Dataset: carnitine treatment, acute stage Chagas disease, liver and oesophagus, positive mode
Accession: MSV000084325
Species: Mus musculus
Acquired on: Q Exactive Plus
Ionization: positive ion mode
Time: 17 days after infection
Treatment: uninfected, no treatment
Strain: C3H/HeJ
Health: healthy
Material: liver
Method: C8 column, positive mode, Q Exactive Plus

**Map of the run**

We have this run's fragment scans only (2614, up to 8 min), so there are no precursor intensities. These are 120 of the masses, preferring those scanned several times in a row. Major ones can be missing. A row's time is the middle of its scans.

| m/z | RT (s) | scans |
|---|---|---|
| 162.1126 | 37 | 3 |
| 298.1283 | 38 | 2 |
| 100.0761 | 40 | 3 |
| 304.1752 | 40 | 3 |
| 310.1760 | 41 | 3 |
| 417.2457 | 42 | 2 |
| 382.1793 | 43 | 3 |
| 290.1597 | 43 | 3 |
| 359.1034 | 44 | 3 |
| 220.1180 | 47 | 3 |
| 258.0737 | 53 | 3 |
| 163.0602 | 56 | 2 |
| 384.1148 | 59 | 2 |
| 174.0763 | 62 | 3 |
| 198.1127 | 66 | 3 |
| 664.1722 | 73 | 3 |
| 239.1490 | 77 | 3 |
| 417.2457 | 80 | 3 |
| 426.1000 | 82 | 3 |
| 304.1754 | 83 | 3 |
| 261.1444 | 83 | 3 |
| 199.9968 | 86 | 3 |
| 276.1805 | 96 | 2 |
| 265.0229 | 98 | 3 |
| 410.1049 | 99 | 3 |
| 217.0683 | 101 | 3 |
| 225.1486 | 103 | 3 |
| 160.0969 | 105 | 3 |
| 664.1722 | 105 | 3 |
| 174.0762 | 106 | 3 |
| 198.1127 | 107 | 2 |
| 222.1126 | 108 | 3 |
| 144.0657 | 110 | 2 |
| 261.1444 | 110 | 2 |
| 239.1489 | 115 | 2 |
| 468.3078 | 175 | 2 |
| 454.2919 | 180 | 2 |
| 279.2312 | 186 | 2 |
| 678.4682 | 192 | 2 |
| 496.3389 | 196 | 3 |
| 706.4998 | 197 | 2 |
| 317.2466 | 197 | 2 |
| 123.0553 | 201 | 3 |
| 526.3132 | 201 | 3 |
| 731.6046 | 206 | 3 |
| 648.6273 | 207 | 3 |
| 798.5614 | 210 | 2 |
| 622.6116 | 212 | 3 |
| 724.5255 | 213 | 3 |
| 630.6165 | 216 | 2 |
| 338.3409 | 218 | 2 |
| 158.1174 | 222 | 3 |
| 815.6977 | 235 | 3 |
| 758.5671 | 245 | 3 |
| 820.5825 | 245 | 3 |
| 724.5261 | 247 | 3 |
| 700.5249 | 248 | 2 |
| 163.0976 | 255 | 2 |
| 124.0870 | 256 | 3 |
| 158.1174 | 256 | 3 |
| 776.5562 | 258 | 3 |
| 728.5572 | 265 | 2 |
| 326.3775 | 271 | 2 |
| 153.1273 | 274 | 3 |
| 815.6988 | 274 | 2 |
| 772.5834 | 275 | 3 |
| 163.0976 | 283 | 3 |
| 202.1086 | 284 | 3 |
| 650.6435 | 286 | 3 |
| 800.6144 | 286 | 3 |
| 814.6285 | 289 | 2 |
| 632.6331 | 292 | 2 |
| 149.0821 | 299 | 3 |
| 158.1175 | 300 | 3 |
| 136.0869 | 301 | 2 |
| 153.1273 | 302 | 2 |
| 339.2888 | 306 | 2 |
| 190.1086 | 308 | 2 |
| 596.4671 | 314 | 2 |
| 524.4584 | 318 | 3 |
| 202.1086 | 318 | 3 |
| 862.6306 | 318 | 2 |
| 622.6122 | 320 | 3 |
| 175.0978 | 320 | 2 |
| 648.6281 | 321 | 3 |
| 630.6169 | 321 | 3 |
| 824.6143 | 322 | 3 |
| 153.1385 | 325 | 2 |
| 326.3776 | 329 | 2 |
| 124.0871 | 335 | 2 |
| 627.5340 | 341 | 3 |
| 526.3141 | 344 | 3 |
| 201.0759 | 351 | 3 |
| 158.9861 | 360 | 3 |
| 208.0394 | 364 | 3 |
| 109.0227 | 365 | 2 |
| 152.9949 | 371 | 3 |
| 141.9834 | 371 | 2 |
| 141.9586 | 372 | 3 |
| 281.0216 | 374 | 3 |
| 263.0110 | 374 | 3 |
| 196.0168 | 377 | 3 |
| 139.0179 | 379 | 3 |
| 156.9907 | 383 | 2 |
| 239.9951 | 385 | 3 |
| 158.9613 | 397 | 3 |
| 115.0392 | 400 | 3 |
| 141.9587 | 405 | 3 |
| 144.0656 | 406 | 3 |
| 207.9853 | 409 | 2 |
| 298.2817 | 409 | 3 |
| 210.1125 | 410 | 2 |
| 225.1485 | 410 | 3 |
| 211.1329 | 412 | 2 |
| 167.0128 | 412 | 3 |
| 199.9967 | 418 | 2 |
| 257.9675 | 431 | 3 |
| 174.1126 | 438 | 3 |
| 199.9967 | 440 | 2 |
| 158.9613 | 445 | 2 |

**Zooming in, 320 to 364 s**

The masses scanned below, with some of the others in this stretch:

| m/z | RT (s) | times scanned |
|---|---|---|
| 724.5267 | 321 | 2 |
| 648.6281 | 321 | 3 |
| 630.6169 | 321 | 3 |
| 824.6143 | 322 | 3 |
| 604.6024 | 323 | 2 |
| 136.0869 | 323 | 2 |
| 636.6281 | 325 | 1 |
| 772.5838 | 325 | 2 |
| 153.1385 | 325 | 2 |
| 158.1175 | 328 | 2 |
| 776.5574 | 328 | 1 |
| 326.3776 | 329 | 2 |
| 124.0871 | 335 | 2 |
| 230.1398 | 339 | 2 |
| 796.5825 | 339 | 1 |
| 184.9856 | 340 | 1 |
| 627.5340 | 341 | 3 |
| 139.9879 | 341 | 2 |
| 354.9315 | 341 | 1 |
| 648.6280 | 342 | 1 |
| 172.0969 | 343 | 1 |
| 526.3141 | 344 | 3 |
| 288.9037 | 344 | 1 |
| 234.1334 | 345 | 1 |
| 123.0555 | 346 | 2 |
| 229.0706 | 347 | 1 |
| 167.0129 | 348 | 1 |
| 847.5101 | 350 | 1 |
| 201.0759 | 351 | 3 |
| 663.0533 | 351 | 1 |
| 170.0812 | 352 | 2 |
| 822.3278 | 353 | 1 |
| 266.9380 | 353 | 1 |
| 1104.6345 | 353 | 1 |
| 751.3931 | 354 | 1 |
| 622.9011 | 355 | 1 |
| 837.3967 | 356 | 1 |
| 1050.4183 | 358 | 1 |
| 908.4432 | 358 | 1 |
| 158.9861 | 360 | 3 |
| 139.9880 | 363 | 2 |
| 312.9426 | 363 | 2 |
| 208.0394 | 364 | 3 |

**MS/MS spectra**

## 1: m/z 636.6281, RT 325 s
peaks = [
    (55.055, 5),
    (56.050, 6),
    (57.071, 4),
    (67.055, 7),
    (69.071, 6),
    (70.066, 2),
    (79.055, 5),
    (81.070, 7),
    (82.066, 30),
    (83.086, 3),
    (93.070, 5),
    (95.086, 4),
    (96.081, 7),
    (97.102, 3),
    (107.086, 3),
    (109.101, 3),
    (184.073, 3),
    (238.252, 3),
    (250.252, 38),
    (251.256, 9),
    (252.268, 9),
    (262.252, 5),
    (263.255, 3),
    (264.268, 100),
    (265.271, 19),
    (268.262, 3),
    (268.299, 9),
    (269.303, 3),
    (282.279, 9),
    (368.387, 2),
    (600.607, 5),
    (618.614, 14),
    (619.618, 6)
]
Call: Cer 41:1;O2, C41H81NO3, [M+H]+; ceramide by its class-specific fragments. Sum composition; the individual chains are not resolved.

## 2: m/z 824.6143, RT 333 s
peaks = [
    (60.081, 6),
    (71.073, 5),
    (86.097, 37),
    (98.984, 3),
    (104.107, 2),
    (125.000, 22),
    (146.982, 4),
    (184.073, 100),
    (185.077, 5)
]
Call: Likely formula C47H86NO8P ([M+H]+, ion C47H87NO8P+). Class: Glycerophospholipids.

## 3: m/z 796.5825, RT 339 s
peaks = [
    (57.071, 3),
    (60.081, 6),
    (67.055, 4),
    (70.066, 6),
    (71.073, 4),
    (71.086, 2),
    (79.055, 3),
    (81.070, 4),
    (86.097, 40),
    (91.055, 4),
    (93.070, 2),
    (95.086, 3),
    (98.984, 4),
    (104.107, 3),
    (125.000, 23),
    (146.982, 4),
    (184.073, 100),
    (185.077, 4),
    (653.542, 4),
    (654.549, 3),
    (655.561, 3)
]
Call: Best ion formula, uncertain: C45H83NO8P+.

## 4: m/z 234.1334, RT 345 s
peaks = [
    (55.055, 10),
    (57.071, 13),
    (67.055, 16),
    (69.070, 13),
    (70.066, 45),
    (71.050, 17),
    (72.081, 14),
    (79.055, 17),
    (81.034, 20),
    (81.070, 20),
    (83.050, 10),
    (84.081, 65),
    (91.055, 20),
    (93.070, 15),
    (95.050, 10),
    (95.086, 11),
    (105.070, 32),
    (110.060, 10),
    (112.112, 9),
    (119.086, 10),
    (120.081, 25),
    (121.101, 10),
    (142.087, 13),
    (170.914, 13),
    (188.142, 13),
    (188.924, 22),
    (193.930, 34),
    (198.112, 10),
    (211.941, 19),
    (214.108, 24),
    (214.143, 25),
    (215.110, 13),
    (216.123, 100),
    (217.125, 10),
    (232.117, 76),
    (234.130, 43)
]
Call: Best ion formula, uncertain: C10H20NO5+.
Candidates for C10H19NO5 [M+H]+, with the chance of each: OCC1OC(O)C(N2CCCC2)C(O)C1O (in silico) 11%; not listed 89%

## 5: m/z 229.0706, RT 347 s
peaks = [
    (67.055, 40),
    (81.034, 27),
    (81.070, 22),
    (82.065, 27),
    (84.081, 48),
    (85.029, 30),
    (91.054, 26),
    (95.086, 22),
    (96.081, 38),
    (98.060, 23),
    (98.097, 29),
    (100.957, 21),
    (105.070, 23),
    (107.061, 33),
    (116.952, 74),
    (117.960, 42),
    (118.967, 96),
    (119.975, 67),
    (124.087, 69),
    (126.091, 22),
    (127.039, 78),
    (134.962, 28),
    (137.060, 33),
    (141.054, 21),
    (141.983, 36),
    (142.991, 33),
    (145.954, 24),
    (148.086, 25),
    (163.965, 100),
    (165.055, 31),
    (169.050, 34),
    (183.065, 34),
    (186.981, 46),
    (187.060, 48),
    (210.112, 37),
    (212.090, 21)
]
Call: Precursor loses C2H2O to 187.060, CH2O2 to 183.065, C2H4O2 to 169.050, CH2O2 + H2O to 165.055. By mass alone: 107.061 C6H7N2+, 85.029 C4H5O2+, 82.065 C5H8N+, 81.034 C5H5O+, 67.055 C5H7+. Formula: undetermined. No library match.

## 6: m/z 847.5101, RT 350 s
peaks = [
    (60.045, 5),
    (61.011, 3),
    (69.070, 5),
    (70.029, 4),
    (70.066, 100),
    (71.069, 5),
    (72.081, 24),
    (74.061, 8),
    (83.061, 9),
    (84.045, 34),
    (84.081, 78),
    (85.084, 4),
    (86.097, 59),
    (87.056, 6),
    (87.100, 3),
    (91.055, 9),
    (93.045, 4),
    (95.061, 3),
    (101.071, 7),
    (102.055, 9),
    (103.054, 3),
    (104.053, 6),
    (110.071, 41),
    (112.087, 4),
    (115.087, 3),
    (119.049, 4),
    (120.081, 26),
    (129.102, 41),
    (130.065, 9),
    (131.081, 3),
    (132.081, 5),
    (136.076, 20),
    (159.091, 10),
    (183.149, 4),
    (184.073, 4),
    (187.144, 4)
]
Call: By mass alone: 110.071 C5H8N3+, 86.097 C5H12N+, 84.081 C5H10N+, 84.045 C4H6NO+, 70.066 C4H8N+. Commonly read as 110.071 (histidine immonium), 84.081 (lysine or pipecolate immonium), 84.045 (glutamate or glutamine fragment), though other structures fit. Formula: undetermined. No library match.

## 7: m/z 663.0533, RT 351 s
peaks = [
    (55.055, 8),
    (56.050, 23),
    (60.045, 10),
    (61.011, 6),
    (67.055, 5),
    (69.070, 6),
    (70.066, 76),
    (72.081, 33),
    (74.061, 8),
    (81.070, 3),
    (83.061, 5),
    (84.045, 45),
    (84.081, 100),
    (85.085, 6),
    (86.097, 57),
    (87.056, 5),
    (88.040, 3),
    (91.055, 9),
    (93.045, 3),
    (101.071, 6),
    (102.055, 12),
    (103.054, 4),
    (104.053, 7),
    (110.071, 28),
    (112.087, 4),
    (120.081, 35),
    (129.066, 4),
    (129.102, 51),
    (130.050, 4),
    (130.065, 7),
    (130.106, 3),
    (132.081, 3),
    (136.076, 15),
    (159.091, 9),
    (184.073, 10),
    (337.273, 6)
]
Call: By mass alone: 120.081 C8H10N+, 86.097 C5H12N+, 84.081 C5H10N+, 84.045 C4H6NO+, 70.066 C4H8N+. Commonly read as 120.081 (phenylalanine immonium), 84.081 (lysine or pipecolate immonium), 84.045 (glutamate or glutamine fragment), though other structures fit. Formula: undetermined. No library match.

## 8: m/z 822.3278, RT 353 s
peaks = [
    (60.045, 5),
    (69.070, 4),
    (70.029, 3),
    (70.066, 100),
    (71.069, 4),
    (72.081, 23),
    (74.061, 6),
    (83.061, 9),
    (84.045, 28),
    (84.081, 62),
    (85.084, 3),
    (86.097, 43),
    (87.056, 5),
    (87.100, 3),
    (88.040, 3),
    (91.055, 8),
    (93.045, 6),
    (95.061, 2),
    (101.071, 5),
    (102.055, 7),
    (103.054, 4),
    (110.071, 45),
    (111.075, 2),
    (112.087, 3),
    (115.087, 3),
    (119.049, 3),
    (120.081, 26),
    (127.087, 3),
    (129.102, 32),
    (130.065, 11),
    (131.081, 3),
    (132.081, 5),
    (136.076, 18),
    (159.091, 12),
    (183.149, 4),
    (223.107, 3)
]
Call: By mass alone: 110.071 C5H8N3+, 86.097 C5H12N+, 84.081 C5H10N+, 84.045 C4H6NO+, 70.066 C4H8N+. Commonly read as 110.071 (histidine immonium), 84.081 (lysine or pipecolate immonium), 84.045 (glutamate or glutamine fragment), though other structures fit. Formula: undetermined. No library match.

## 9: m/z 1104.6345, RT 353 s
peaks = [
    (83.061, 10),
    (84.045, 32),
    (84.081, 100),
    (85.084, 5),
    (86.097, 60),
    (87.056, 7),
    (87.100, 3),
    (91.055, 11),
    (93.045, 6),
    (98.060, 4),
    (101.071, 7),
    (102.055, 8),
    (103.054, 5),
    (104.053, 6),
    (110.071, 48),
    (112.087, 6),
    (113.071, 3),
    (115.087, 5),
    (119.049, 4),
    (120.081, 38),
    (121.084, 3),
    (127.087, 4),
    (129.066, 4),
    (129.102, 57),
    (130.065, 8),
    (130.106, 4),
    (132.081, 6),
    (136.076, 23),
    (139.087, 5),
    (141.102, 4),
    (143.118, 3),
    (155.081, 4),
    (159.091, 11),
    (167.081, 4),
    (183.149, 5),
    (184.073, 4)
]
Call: By mass alone: 120.081 C8H10N+, 110.071 C5H8N3+, 86.097 C5H12N+, 84.081 C5H10N+, 84.045 C4H6NO+. Commonly read as 120.081 (phenylalanine immonium), 110.071 (histidine immonium), 84.081 (lysine or pipecolate immonium), though other structures fit. Formula: undetermined. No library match.

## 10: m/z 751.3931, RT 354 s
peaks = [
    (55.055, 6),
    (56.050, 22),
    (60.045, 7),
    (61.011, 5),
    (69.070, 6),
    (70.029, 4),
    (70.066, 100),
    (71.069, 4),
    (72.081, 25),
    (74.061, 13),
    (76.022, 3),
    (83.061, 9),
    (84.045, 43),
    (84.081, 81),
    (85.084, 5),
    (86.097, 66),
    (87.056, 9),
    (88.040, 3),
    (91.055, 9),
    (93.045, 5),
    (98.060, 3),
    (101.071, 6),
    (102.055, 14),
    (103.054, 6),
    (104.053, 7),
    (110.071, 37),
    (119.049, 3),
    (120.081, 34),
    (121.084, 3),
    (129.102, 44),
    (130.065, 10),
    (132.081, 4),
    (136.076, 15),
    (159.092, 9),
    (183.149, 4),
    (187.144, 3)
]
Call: By mass alone: 110.071 C5H8N3+, 86.097 C5H12N+, 84.081 C5H10N+, 84.045 C4H6NO+, 70.066 C4H8N+. Commonly read as 110.071 (histidine immonium), 86.097 (leucine or isoleucine immonium), 84.081 (lysine or pipecolate immonium), though other structures fit. Formula: undetermined. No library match.

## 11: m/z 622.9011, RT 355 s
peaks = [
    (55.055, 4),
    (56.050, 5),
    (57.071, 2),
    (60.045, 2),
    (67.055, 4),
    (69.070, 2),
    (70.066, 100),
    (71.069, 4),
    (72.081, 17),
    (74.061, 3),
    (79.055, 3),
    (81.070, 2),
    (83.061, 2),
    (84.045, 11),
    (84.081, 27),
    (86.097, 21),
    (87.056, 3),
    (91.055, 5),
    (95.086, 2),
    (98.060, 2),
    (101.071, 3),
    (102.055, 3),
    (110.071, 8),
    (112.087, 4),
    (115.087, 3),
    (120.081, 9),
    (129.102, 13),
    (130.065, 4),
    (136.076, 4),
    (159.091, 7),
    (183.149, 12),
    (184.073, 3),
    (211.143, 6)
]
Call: By mass alone: 86.097 C5H12N+, 84.081 C5H10N+, 84.045 C4H6NO+, 72.081 C4H10N+, 70.066 C4H8N+. Commonly read as 84.081 (lysine or pipecolate immonium), 70.066 (proline immonium), though other structures fit. Formula: undetermined. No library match.

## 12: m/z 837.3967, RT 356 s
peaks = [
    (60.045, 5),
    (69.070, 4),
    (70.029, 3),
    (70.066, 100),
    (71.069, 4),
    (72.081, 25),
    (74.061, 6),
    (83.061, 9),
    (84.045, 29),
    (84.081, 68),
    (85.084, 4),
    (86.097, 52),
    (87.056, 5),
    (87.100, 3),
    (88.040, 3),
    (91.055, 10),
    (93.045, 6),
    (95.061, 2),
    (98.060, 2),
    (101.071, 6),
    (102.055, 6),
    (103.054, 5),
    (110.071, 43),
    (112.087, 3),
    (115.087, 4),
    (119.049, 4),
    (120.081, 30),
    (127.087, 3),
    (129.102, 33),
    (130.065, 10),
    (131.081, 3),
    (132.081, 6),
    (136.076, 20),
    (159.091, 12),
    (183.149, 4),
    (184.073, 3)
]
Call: By mass alone: 120.081 C8H10N+, 110.071 C5H8N3+, 86.097 C5H12N+, 84.081 C5H10N+, 70.066 C4H8N+. Commonly read as 120.081 (phenylalanine immonium), 110.071 (histidine immonium), 84.081 (lysine or pipecolate immonium), though other structures fit. Formula: undetermined. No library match.

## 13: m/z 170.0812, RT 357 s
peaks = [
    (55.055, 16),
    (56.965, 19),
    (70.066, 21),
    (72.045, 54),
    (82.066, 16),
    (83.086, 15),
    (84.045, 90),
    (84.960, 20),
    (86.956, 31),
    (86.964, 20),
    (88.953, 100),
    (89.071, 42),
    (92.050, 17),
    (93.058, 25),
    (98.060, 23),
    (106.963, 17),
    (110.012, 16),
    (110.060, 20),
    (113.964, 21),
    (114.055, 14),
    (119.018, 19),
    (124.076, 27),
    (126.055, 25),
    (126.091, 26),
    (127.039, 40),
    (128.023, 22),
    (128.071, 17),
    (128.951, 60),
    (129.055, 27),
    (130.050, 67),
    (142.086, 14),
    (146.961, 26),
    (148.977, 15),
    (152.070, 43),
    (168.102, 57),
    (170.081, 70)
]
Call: Precursor loses H2O to 152.070, CO2 to 126.091, CH2O2 to 124.076, C2H4O2 to 110.060. Assigned ions: 130.050 C5H8NO3+, 84.045 C4H6NO+. Ion formula C8H12NO3+; adduct and structure open.

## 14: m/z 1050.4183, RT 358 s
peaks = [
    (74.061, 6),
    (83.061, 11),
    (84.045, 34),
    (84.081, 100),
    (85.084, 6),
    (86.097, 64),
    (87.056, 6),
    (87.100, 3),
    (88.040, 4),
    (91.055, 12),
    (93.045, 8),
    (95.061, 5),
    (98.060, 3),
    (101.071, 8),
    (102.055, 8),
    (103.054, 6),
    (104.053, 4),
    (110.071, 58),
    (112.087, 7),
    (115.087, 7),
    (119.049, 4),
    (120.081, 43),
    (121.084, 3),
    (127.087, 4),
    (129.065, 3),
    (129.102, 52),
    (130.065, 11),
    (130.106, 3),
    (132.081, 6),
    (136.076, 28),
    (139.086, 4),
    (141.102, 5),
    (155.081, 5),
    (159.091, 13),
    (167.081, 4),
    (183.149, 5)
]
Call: By mass alone: 120.081 C8H10N+, 110.071 C5H8N3+, 86.097 C5H12N+, 84.081 C5H10N+, 84.045 C4H6NO+. Commonly read as 120.081 (phenylalanine immonium), 110.071 (histidine immonium), 86.097 (leucine or isoleucine immonium), though other structures fit. Formula: undetermined. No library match.

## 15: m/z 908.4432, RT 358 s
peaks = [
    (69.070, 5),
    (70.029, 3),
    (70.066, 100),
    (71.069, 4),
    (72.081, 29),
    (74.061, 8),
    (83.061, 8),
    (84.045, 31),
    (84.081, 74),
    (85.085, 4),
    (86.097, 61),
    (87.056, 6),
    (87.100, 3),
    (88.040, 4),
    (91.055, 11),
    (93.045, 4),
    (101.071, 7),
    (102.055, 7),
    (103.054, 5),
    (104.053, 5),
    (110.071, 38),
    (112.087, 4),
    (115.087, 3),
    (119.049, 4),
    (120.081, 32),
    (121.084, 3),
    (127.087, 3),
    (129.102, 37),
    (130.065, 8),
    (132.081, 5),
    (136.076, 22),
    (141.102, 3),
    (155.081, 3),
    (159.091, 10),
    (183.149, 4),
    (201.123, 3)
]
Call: By mass alone: 120.081 C8H10N+, 110.071 C5H8N3+, 86.097 C5H12N+, 84.081 C5H10N+, 70.066 C4H8N+. Commonly read as 120.081 (phenylalanine immonium), 110.071 (histidine immonium), 86.097 (leucine or isoleucine immonium), though other structures fit. Formula: undetermined. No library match.

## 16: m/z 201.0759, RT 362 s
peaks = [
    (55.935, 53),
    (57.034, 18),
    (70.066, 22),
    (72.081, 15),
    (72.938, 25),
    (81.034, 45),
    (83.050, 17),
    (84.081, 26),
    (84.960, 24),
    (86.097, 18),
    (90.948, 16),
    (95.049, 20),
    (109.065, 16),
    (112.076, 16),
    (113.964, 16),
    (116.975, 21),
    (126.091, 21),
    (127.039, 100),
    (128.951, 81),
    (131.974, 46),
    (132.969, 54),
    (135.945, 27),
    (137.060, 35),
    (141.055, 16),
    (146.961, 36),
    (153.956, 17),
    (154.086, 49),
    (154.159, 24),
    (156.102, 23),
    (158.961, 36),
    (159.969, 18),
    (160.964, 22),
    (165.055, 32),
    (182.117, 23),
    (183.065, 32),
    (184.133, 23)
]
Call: Precursor loses H2O to 183.065, 2 H2O to 165.055, C2H4O2 to 141.055, CH2O2 + H2O to 137.060. By mass alone: 95.049 C6H7O+, 83.050 C5H7O+, 81.034 C5H5O+, 70.066 C4H8N+, 57.034 C3H5O+. Commonly read as 70.066 (proline immonium), though other structures fit. Formula: undetermined. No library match.

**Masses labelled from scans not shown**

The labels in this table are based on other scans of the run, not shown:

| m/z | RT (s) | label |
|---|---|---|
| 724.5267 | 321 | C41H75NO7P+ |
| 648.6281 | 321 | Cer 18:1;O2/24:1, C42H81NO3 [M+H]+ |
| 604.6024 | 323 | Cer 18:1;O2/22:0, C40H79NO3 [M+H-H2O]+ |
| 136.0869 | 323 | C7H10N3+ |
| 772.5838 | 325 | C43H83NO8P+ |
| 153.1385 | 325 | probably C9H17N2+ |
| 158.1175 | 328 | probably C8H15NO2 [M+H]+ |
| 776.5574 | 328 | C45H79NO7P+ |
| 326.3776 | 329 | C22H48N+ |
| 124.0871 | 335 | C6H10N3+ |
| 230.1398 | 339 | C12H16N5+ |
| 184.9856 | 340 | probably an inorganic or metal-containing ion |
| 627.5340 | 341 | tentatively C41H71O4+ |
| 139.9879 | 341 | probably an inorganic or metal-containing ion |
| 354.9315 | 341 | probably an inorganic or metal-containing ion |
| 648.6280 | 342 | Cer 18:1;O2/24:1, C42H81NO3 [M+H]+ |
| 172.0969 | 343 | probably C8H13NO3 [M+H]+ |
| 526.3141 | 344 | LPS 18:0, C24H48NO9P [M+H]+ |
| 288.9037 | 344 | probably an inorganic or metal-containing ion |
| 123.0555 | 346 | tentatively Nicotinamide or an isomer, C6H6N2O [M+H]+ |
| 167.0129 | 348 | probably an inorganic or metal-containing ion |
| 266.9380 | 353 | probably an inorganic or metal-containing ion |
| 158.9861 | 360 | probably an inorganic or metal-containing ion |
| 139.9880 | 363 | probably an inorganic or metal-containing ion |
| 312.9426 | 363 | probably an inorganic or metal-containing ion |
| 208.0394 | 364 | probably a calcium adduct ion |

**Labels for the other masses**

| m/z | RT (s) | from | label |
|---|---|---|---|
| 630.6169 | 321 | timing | probably [M+H-H2O]+ of the molecule that gives 648.6281 (Cer 18:1;O2/24:1) |
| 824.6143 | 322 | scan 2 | probably C47H86NO8P [M+H]+ |
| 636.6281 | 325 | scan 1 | Cer 41:1;O2, C41H81NO3 [M+H]+ |
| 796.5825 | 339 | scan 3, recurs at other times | tentatively C45H83NO8P+ (perhaps background, or a peak's tail) |
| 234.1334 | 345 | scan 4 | tentatively C10H20NO5+ |
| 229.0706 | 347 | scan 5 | unassigned |
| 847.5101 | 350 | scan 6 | unassigned |
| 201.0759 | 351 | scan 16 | unassigned |
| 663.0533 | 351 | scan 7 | unassigned |
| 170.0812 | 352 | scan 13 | C8H12NO3+ |
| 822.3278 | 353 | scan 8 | unassigned |
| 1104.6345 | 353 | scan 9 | unassigned |
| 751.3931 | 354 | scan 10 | unassigned |
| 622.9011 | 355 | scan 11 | unassigned |
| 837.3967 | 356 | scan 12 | unassigned |
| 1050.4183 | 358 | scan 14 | unassigned |
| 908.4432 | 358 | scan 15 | unassigned |

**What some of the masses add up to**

- At 321 s, 2 masses probably come from one molecule, Cer 18:1;O2/24:1 (C42H81NO3): 648.6281 [M+H]+ and 630.6169 [M+H-H2O]+.